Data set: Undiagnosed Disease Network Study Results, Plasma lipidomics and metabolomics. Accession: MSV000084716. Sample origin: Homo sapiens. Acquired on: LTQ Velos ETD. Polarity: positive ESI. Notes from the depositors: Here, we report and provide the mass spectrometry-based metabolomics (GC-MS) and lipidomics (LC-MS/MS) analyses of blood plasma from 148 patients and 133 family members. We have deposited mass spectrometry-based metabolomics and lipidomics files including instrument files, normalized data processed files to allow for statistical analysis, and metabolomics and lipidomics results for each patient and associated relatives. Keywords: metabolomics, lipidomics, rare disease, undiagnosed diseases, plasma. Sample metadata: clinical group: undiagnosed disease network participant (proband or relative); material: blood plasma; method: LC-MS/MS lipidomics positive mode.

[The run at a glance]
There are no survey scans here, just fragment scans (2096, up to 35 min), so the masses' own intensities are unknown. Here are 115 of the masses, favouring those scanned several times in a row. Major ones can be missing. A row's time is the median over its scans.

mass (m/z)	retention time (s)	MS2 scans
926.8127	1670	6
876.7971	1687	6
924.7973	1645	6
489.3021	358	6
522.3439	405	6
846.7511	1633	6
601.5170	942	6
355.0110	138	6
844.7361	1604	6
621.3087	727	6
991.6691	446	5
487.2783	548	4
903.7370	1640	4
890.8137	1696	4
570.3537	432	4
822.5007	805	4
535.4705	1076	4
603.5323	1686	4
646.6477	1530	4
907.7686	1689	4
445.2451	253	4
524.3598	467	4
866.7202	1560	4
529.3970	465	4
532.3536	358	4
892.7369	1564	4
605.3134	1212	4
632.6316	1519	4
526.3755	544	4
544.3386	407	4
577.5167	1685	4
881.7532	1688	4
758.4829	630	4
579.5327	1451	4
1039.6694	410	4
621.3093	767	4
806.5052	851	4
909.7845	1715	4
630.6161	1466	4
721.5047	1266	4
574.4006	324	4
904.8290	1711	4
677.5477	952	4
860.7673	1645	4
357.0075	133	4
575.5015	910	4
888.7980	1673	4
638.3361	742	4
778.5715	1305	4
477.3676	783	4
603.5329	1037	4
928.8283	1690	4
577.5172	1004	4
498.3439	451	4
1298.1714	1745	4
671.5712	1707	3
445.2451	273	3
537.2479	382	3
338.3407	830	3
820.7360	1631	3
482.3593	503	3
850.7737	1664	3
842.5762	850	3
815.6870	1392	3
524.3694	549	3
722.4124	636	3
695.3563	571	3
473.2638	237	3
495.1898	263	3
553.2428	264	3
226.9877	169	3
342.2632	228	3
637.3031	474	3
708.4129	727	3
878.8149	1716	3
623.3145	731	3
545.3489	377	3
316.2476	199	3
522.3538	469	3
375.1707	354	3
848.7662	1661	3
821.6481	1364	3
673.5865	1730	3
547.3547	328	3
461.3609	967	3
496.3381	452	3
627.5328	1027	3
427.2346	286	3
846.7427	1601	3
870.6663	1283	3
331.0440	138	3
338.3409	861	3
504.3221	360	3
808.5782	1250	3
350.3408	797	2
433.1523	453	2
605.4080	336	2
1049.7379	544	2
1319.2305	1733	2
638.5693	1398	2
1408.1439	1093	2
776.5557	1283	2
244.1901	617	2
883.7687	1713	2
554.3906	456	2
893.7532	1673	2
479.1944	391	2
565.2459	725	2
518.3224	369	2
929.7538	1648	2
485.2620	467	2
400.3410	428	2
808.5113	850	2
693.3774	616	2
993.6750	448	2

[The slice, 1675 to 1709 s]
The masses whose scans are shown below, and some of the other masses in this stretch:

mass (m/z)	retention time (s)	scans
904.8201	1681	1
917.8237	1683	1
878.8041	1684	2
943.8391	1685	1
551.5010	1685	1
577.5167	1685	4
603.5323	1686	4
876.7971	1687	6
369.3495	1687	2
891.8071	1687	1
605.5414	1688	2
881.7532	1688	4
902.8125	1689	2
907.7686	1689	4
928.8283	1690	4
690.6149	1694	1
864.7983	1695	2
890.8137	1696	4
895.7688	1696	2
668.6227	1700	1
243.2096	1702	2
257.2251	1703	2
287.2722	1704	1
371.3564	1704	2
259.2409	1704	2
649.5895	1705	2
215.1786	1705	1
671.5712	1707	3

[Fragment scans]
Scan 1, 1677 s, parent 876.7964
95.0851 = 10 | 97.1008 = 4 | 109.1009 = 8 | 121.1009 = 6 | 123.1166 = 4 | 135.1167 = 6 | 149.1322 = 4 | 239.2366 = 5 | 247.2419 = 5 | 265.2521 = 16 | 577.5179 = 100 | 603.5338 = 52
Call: Level 3: TG 52:2 | C55H102O6 | [M+NH4]+.
Fragment ions:
m/z 603.5338 C39H71O4+
m/z 577.5179 C37H69O4+
m/z 265.2521 C18H33O+
m/z 247.2419 C18H31+
m/z 239.2366 C16H31O+
m/z 135.1167 C10H15+
m/z 123.1166 C9H15+
m/z 121.1009 C9H13+
m/z 109.1009 C8H13+
m/z 97.1008 C7H13+
m/z 95.0851 C7H11+

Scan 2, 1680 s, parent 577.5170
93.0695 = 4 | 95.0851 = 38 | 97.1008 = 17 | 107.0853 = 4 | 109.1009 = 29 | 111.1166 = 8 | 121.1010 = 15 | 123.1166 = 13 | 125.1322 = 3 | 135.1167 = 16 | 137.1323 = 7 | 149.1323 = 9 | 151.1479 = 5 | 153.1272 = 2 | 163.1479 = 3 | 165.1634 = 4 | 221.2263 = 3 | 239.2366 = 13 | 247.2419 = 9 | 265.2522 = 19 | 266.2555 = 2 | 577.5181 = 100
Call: The ion is C37H69O4+. Estimated probability 1.00.
Fragment ions:
m/z 577.5181 C37H69O4+ precursor
m/z 265.2522 C18H33O+
m/z 247.2419 C18H31+
m/z 239.2366 C16H31O+
m/z 221.2263 C16H29+
m/z 165.1634 C12H21+
m/z 163.1479 C12H19+
m/z 153.1272 C10H17O+
m/z 151.1479 C11H19+
m/z 149.1323 C11H17+
m/z 137.1323 C10H17+
m/z 135.1167 C10H15+
m/z 125.1322 C9H17+
m/z 123.1166 C9H15+
m/z 121.1010 C9H13+
m/z 111.1166 C8H15+
m/z 109.1009 C8H13+
m/z 107.0853 C8H11+
m/z 97.1008 C7H13+
m/z 95.0851 C7H11+
m/z 93.0695 C7H9+

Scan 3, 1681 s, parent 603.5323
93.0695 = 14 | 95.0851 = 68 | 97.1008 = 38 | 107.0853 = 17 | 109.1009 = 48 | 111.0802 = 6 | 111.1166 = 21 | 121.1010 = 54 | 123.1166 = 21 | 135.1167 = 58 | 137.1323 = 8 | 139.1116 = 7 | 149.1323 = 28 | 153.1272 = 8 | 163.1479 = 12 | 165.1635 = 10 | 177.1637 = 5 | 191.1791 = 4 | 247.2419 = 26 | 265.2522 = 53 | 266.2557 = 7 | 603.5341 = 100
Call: The ion is C39H71O4+. Estimated probability 1.00.
Fragment ions:
m/z 603.5341 C39H71O4+ precursor
m/z 265.2522 C18H33O+
m/z 247.2419 C18H31+
m/z 191.1791 C14H23+
m/z 177.1637 C13H21+
m/z 165.1635 C12H21+
m/z 163.1479 C12H19+
m/z 153.1272 C10H17O+
m/z 149.1323 C11H17+
m/z 139.1116 C9H15O+
m/z 137.1323 C10H17+
m/z 135.1167 C10H15+
m/z 123.1166 C9H15+
m/z 121.1010 C9H13+
m/z 111.1166 C8H15+
m/z 111.0802 C7H11O+
m/z 109.1009 C8H13+
m/z 107.0853 C8H11+
m/z 97.1008 C7H13+
m/z 95.0851 C7H11+
m/z 93.0695 C7H9+

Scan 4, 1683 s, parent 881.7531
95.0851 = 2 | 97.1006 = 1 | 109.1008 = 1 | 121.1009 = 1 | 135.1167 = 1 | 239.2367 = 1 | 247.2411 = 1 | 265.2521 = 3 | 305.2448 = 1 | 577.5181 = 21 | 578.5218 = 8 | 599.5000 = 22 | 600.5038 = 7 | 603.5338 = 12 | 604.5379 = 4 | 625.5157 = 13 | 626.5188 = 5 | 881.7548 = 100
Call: Elutes with scan 1, and together they fit one molecule, C55H102O6, as [M+NH4]+ there and [M+Na]+ here. That would make the ion C55H102NaO6+.
Fragment ions:
m/z 881.7548 C55H102NaO6+ precursor
m/z 625.5157 C39H70NaO4+
m/z 603.5338 C39H71O4+
m/z 577.5181 C37H69O4+
m/z 265.2521 C18H33O+
m/z 239.2367 C16H31O+
m/z 135.1167 C10H15+
m/z 121.1009 C9H13+
m/z 109.1008 C8H13+
m/z 95.0851 C7H11+

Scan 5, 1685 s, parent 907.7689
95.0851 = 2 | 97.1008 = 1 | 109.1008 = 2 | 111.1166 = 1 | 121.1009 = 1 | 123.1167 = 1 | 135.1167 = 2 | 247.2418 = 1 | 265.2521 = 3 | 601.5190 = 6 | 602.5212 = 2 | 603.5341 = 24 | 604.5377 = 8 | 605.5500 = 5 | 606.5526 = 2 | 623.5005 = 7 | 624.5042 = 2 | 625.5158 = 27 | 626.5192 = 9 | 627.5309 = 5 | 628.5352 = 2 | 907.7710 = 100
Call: Ion C57H104NaO6+, likely [M+Na]+ of C57H104O6; structure open. Estimated probability 0.98. Class: Glycerolipids.
Fragment ions:
m/z 907.7710 C57H104NaO6+ precursor
m/z 627.5309 C39H72NaO4+
m/z 623.5005 C39H68NaO4+
m/z 605.5500 C39H73O4+
m/z 603.5341 C39H71O4+
m/z 601.5190 C39H69O4+
m/z 265.2521 C18H33O+
m/z 135.1167 C10H15+
m/z 121.1009 C9H13+
m/z 109.1008 C8H13+
m/z 95.0851 C7H11+

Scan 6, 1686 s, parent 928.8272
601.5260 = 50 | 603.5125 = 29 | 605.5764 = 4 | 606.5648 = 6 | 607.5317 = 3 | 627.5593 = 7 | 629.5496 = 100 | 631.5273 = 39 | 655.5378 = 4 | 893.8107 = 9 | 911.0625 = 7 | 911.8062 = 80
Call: The ion is C59H110NO6+. Estimated probability 0.92.
Fragment ions:
m/z 911.8062 C59H107O6+ loss of NH3
m/z 631.5273 C40H71O5+
m/z 629.5496 C41H73O4+

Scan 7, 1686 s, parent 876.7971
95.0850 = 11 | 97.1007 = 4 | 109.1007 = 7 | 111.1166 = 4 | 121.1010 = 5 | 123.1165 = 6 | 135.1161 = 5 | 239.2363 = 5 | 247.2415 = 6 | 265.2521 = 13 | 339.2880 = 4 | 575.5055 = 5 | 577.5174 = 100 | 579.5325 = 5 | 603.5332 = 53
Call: triacylglycerol; TG 52:2; C55H102O6; [M+NH4]+. Sum composition; the individual chains are not resolved.
Fragment ions:
m/z 603.5332 C39H71O4+
m/z 579.5325 C37H71O4+
m/z 577.5174 C37H69O4+
m/z 265.2521 C18H33O+
m/z 247.2415 C18H31+
m/z 239.2363 C16H31O+
m/z 135.1161 C10H15+
m/z 123.1165 C9H15+
m/z 121.1010 C9H13+
m/z 109.1007 C8H13+
m/z 97.1007 C7H13+
m/z 95.0850 C7H11+

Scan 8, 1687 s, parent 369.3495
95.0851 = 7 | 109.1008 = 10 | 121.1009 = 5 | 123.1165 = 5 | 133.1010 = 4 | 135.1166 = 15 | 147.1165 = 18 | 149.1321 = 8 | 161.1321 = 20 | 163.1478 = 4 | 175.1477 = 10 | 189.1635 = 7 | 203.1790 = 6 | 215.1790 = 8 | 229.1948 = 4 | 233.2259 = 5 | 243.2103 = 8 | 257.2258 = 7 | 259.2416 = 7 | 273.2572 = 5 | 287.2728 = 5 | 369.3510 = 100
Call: The ion is C27H45+. Estimated probability 1.00. Class: Steroids and steroid derivatives.
Fragment ions:
m/z 369.3510 C27H45+ precursor
m/z 287.2728 C21H35+ loss of C6H10
m/z 273.2572 C20H33+ loss of C7H12
m/z 259.2416 C19H31+
m/z 257.2258 C19H29+
m/z 243.2103 C18H27+
m/z 233.2259 C17H29+
m/z 229.1948 C17H25+
m/z 215.1790 C16H23+
m/z 203.1790 C15H23+
m/z 189.1635 C14H21+
m/z 175.1477 C13H19+
m/z 163.1478 C12H19+
m/z 161.1321 C12H17+
m/z 149.1321 C11H17+
m/z 147.1165 C11H15+
m/z 135.1166 C10H15+
m/z 133.1010 C10H13+
m/z 123.1165 C9H15+
m/z 121.1009 C9H13+
m/z 109.1008 C8H13+
m/z 95.0851 C7H11+

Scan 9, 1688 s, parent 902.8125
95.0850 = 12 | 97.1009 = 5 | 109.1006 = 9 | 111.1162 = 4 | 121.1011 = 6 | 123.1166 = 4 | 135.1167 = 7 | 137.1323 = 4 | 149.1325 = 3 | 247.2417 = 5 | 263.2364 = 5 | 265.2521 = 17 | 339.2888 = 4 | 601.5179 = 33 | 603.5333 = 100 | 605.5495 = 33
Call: Appears at about the same time as scan 5, and the two masses fit one molecule, C57H104O6, as [M+Na]+ there and [M+NH4]+ here. Level 3: TG 54:3 | C57H104O6 | [M+NH4]+.
Fragment ions:
m/z 605.5495 C39H73O4+
m/z 603.5333 C39H71O4+
m/z 601.5179 C39H69O4+
m/z 339.2888 C21H39O3+
m/z 265.2521 C18H33O+
m/z 263.2364 C18H31O+
m/z 247.2417 C18H31+
m/z 135.1167 C10H15+
m/z 123.1166 C9H15+
m/z 121.1011 C9H13+
m/z 109.1006 C8H13+
m/z 97.1009 C7H13+
m/z 95.0850 C7H11+

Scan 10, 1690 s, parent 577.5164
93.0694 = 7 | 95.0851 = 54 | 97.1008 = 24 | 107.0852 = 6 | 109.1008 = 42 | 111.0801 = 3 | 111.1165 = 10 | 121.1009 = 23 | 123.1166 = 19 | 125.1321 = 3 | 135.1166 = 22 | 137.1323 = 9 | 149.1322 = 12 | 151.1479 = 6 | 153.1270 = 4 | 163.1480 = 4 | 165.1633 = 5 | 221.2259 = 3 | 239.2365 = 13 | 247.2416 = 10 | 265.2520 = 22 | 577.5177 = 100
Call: The ion is C37H69O4+. Estimated probability 1.00. Class: Glycerolipids.
Fragment ions:
m/z 577.5177 C37H69O4+ precursor
m/z 265.2520 C18H33O+
m/z 247.2416 C18H31+
m/z 239.2365 C16H31O+
m/z 221.2259 C16H29+
m/z 165.1633 C12H21+
m/z 163.1480 C12H19+
m/z 153.1270 C10H17O+
m/z 151.1479 C11H19+
m/z 149.1322 C11H17+
m/z 137.1323 C10H17+
m/z 135.1166 C10H15+
m/z 125.1321 C9H17+
m/z 123.1166 C9H15+
m/z 121.1009 C9H13+
m/z 111.1165 C8H15+
m/z 111.0801 C7H11O+
m/z 109.1008 C8H13+
m/z 107.0852 C8H11+
m/z 97.1008 C7H13+
m/z 95.0851 C7H11+
m/z 93.0694 C7H9+

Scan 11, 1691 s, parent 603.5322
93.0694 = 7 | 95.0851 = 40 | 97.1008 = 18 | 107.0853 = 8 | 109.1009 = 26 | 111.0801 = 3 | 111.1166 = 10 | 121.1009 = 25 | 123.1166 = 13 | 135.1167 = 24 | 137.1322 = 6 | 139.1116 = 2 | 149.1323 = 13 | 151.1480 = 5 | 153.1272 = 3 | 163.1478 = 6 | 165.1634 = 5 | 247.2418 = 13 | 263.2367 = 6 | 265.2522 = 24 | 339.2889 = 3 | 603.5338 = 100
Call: The ion is C39H71O4+. Estimated probability 1.00. Class: Glycerolipids.
Fragment ions:
m/z 603.5338 C39H71O4+ precursor
m/z 339.2889 C21H39O3+
m/z 265.2522 C18H33O+
m/z 263.2367 C18H31O+
m/z 247.2418 C18H31+
m/z 165.1634 C12H21+
m/z 163.1478 C12H19+
m/z 153.1272 C10H17O+
m/z 151.1480 C11H19+
m/z 149.1323 C11H17+
m/z 139.1116 C9H15O+
m/z 137.1322 C10H17+
m/z 135.1167 C10H15+
m/z 123.1166 C9H15+
m/z 121.1009 C9H13+
m/z 111.1166 C8H15+
m/z 111.0801 C7H11O+
m/z 109.1009 C8H13+
m/z 107.0853 C8H11+
m/z 97.1008 C7H13+
m/z 95.0851 C7H11+
m/z 93.0694 C7H9+

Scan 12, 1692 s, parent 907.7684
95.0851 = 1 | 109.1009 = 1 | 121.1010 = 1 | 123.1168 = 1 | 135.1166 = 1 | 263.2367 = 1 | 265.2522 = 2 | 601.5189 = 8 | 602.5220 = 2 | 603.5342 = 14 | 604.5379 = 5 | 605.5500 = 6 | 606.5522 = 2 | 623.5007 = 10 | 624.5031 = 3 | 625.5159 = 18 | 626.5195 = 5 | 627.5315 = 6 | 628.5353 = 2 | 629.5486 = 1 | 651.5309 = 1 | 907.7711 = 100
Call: Elutes with scan 9, and together they fit one molecule, C57H104O6, as [M+NH4]+ there and [M+Na]+ here. The ion is then C57H104NaO6+.
Fragment ions:
m/z 907.7711 C57H104NaO6+ precursor
m/z 651.5309 C41H72NaO4+
m/z 623.5007 C39H68NaO4+
m/z 605.5500 C39H73O4+
m/z 603.5342 C39H71O4+
m/z 601.5189 C39H69O4+
m/z 265.2522 C18H33O+
m/z 263.2367 C18H31O+
m/z 135.1166 C10H15+
m/z 121.1010 C9H13+
m/z 109.1009 C8H13+
m/z 95.0851 C7H11+

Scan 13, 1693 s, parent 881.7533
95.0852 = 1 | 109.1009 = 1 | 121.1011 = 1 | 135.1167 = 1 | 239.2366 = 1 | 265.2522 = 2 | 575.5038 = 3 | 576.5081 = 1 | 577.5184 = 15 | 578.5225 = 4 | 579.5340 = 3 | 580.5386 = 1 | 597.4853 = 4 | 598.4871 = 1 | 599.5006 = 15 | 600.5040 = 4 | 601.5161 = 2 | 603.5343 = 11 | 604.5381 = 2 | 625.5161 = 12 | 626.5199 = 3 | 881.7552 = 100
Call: This mass peaks at the same time as that of scan 1, and the two masses fit one molecule, C55H102O6, as [M+NH4]+ there and [M+Na]+ here. The ion is then C55H102NaO6+.
Fragment ions:
m/z 881.7552 C55H102NaO6+ precursor
m/z 625.5161 C39H70NaO4+
m/z 603.5343 C39H71O4+
m/z 597.4853 C37H66NaO4+
m/z 579.5340 C37H71O4+
m/z 577.5184 C37H69O4+
m/z 575.5038 C37H67O4+
m/z 265.2522 C18H33O+
m/z 239.2366 C16H31O+
m/z 135.1167 C10H15+
m/z 121.1011 C9H13+
m/z 109.1009 C8H13+
m/z 95.0852 C7H11+

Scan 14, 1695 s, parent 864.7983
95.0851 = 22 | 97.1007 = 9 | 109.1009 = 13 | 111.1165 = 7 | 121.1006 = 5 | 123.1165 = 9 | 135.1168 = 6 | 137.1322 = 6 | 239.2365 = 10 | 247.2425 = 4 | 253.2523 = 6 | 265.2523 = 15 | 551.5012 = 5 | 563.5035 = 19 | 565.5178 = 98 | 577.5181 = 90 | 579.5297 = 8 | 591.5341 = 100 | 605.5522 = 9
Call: Level 3: TG 51:1 | C54H102O6 | [M+NH4]+.
Fragment ions:
m/z 591.5341 C38H71O4+
m/z 577.5181 C37H69O4+
m/z 565.5178 C36H69O4+
m/z 563.5035 C36H67O4+
m/z 551.5012 C35H67O4+
m/z 265.2523 C18H33O+
m/z 253.2523 C17H33O+
m/z 239.2365 C16H31O+
m/z 137.1322 C10H17+
m/z 135.1168 C10H15+
m/z 123.1165 C9H15+
m/z 121.1006 C9H13+
m/z 111.1165 C8H15+
m/z 109.1009 C8H13+
m/z 97.1007 C7H13+
m/z 95.0851 C7H11+

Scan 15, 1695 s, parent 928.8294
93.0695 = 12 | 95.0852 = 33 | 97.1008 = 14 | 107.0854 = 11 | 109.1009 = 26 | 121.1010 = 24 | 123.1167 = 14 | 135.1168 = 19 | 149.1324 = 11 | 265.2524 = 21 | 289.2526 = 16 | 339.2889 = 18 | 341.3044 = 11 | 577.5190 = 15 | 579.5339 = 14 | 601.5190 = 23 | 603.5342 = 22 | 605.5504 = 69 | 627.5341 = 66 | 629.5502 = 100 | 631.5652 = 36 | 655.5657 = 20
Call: Lipid: TG 56:4 (C59H106O6, [M+NH4]+). Only the total of carbons and double bonds is known.
Fragment ions:
m/z 655.5657 C43H75O4+
m/z 631.5652 C41H75O4+
m/z 629.5502 C41H73O4+
m/z 627.5341 C41H71O4+
m/z 605.5504 C39H73O4+
m/z 603.5342 C39H71O4+
m/z 601.5190 C39H69O4+
m/z 579.5339 C37H71O4+
m/z 577.5190 C37H69O4+
m/z 341.3044 C21H41O3+
m/z 339.2889 C21H39O3+
m/z 289.2526 C20H33O+
m/z 265.2524 C18H33O+
m/z 149.1324 C11H17+
m/z 135.1168 C10H15+
m/z 123.1167 C9H15+
m/z 121.1010 C9H13+
m/z 109.1009 C8H13+
m/z 107.0854 C8H11+
m/z 97.1008 C7H13+
m/z 95.0852 C7H11+
m/z 93.0695 C7H9+

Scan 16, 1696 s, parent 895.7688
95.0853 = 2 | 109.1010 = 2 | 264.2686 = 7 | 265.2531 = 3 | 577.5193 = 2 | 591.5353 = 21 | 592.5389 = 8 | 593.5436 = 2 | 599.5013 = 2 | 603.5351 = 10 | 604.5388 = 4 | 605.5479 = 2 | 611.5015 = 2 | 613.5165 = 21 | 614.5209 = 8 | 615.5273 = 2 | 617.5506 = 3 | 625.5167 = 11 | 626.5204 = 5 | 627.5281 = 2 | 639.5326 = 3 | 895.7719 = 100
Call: Ion C56H104NaO6+, likely [M+Na]+ of C56H104O6; structure open. Estimated probability 0.99. Class: Glycerolipids.
Fragment ions:
m/z 895.7719 C56H104NaO6+ precursor
m/z 639.5326 C40H72NaO4+
m/z 625.5167 C39H70NaO4+
m/z 617.5506 C40H73O4+
m/z 611.5015 C38H68NaO4+
m/z 603.5351 C39H71O4+
m/z 591.5353 C38H71O4+
m/z 577.5193 C37H69O4+
m/z 109.1010 C8H13+
m/z 95.0853 C7H11+

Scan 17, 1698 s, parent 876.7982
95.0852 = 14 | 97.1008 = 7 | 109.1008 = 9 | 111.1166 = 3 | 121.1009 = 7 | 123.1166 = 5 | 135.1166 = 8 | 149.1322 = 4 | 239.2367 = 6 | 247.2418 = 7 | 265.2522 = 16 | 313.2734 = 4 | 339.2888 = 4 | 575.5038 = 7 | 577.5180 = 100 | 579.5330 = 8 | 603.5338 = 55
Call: Level 3: TG 52:2 | C55H102O6 | [M+NH4]+.
Fragment ions:
m/z 603.5338 C39H71O4+
m/z 579.5330 C37H71O4+
m/z 577.5180 C37H69O4+
m/z 575.5038 C37H67O4+
m/z 339.2888 C21H39O3+
m/z 313.2734 C19H37O3+
m/z 265.2522 C18H33O+
m/z 247.2418 C18H31+
m/z 239.2367 C16H31O+
m/z 149.1322 C11H17+
m/z 135.1166 C10H15+
m/z 123.1166 C9H15+
m/z 121.1009 C9H13+
m/z 109.1008 C8H13+
m/z 97.1008 C7H13+
m/z 95.0852 C7H11+

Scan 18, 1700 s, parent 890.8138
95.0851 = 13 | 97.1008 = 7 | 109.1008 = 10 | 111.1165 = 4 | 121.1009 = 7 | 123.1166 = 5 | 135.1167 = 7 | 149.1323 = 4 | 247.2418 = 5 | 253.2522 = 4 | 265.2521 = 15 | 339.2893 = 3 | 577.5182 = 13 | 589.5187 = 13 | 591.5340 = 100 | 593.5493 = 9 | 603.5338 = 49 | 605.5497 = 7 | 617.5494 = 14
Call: Elutes with scan 16, and together they fit one molecule, C56H104O6, as [M+Na]+ there and [M+NH4]+ here. Level 3: TG 53:2 | C56H104O6 | [M+NH4]+.
Fragment ions:
m/z 617.5494 C40H73O4+
m/z 605.5497 C39H73O4+
m/z 603.5338 C39H71O4+
m/z 593.5493 C38H73O4+
m/z 591.5340 C38H71O4+
m/z 589.5187 C38H69O4+
m/z 577.5182 C37H69O4+
m/z 265.2521 C18H33O+
m/z 253.2522 C17H33O+
m/z 247.2418 C18H31+
m/z 135.1167 C10H15+
m/z 123.1166 C9H15+
m/z 121.1009 C9H13+
m/z 109.1008 C8H13+
m/z 97.1008 C7H13+
m/z 95.0851 C7H11+

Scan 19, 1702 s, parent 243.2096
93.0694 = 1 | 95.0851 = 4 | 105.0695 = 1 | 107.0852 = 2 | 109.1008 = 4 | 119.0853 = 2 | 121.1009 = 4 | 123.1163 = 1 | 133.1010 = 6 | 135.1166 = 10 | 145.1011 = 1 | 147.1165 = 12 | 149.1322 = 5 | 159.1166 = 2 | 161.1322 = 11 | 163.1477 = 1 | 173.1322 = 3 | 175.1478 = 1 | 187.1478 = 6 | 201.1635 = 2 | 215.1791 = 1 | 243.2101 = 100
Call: The ion is C18H27+. Estimated probability 1.00.
Fragment ions:
m/z 243.2101 C18H27+ precursor
m/z 215.1791 C16H23+ loss of C2H4
m/z 201.1635 C15H21+ loss of C3H6
m/z 187.1478 C14H19+ loss of C4H8
m/z 175.1478 C13H19+ loss of C5H8
m/z 173.1322 C13H17+ loss of C5H10
m/z 163.1477 C12H19+ loss of C6H8
m/z 161.1322 C12H17+ loss of C6H10
m/z 159.1166 C12H15+ loss of C6H12
m/z 149.1322 C11H17+ loss of C7H10
m/z 147.1165 C11H15+ loss of C7H12
m/z 145.1011 C11H13+ loss of C7H14
m/z 135.1166 C10H15+
m/z 133.1010 C10H13+
m/z 123.1163 C9H15+
m/z 121.1009 C9H13+
m/z 119.0853 C9H11+
m/z 109.1008 C8H13+
m/z 107.0852 C8H11+
m/z 105.0695 C8H9+
m/z 95.0851 C7H11+
m/z 93.0694 C7H9+

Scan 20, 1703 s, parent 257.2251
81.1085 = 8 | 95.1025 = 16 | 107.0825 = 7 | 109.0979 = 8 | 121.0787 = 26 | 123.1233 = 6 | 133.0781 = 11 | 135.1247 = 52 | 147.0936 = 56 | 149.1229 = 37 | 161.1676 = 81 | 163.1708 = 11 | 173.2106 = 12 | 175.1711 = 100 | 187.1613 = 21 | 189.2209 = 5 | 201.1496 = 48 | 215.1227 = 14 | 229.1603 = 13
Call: The ion is C19H29+. A better scan would help confirm this. Some main peaks are unassigned, so the spectrum may be mixed.

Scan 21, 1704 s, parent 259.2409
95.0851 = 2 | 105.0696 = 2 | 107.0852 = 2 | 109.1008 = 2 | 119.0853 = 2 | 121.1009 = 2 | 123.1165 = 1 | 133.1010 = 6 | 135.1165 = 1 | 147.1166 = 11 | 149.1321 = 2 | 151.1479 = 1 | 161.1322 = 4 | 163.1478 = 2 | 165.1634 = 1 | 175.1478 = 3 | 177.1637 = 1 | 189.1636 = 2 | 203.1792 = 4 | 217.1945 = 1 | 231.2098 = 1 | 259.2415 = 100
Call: The ion is C19H31+. Estimated probability 0.95.
Fragment ions:
m/z 259.2415 C19H31+ precursor
m/z 231.2098 C17H27+ loss of C2H4
m/z 217.1945 C16H25+ loss of C3H6
m/z 203.1792 C15H23+ loss of C4H8
m/z 189.1636 C14H21+ loss of C5H10
m/z 177.1637 C13H21+ loss of C6H10
m/z 175.1478 C13H19+ loss of C6H12
m/z 165.1634 C12H21+ loss of C7H10
m/z 163.1478 C12H19+ loss of C7H12
m/z 161.1322 C12H17+ loss of C7H14
m/z 151.1479 C11H19+
m/z 149.1321 C11H17+
m/z 147.1166 C11H15+
m/z 135.1165 C10H15+
m/z 133.1010 C10H13+
m/z 123.1165 C9H15+
m/z 121.1009 C9H13+
m/z 119.0853 C9H11+
m/z 109.1008 C8H13+
m/z 107.0852 C8H11+
m/z 105.0696 C8H9+
m/z 95.0851 C7H11+

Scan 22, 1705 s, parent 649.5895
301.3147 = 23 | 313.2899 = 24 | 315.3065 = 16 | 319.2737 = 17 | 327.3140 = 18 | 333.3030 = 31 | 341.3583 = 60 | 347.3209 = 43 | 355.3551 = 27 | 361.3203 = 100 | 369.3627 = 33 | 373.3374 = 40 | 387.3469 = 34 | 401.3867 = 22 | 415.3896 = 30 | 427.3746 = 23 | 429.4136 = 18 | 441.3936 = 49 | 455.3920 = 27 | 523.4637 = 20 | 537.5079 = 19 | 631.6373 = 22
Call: Ion formula probably C45H77O2+. A better scan would help confirm this. Some main peaks are unassigned, so the spectrum may be mixed.

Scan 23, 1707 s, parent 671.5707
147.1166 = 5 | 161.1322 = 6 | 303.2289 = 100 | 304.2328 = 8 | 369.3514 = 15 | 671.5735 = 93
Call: [M+Na]+ of C45H76O2. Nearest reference: CE 18:2; the fit is partial.
Fragment ions:
m/z 671.5735 C45H76NaO2+ precursor
m/z 369.3514 C27H45+
m/z 303.2289 C18H32NaO2+
m/z 161.1322 C12H17+

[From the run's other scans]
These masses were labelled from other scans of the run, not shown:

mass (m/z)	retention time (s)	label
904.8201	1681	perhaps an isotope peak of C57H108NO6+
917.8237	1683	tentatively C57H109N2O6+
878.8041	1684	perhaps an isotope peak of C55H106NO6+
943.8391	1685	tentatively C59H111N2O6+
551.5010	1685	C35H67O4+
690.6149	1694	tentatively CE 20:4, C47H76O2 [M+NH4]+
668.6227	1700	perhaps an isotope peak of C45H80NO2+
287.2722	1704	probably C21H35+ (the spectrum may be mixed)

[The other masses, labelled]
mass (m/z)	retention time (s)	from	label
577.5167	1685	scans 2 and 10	C37H69O4+
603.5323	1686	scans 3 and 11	C39H71O4+
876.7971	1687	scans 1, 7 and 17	TG 52:2, C55H102O6 [M+NH4]+
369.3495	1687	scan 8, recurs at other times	C27H45+ (perhaps background, or a peak's tail)
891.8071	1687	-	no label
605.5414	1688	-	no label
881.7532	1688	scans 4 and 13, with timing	probably [M+Na]+ of the molecule that gives 876.7971 (TG 52:2)
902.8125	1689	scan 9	TG 54:3, C57H104O6 [M+NH4]+
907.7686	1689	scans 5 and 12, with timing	probably [M+Na]+ of the molecule that gives 902.8125 (TG 54:3)
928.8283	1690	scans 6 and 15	TG 56:4, C59H106O6 [M+NH4]+
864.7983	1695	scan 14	TG 51:1, C54H102O6 [M+NH4]+
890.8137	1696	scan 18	TG 53:2, C56H104O6 [M+NH4]+
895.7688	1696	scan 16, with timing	probably [M+Na]+ of the molecule that gives 890.8137 (TG 53:2)
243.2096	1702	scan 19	C18H27+
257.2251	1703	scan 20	probably C19H29+ (the spectrum may be mixed)
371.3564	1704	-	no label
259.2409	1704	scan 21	C19H31+
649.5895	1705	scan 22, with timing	probably [M+H]+ of the molecule that gives 671.5712 (tentatively CE 18:2 or an isomer)
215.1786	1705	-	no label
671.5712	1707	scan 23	tentatively CE 18:2 or an isomer, C45H76O2 [M+Na]+

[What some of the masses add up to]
- At 1687 s, 2 masses probably come from one molecule, TG 52:2 (C55H102O6): 876.7971 [M+NH4]+ and 881.7532 [M+Na]+.
- At 1689 s, 2 masses probably come from one molecule, TG 54:3 (C57H104O6): 902.8125 [M+NH4]+ and 907.7686 [M+Na]+.
- At 1696 s, 2 masses probably come from one molecule, TG 53:2 (C56H104O6): 890.8137 [M+NH4]+ and 895.7688 [M+Na]+.
- At 1707 s, 2 masses probably come from one molecule, tentatively CE 18:2 or an isomer (C45H76O2): 671.5712 [M+Na]+ and 649.5895 [M+H]+.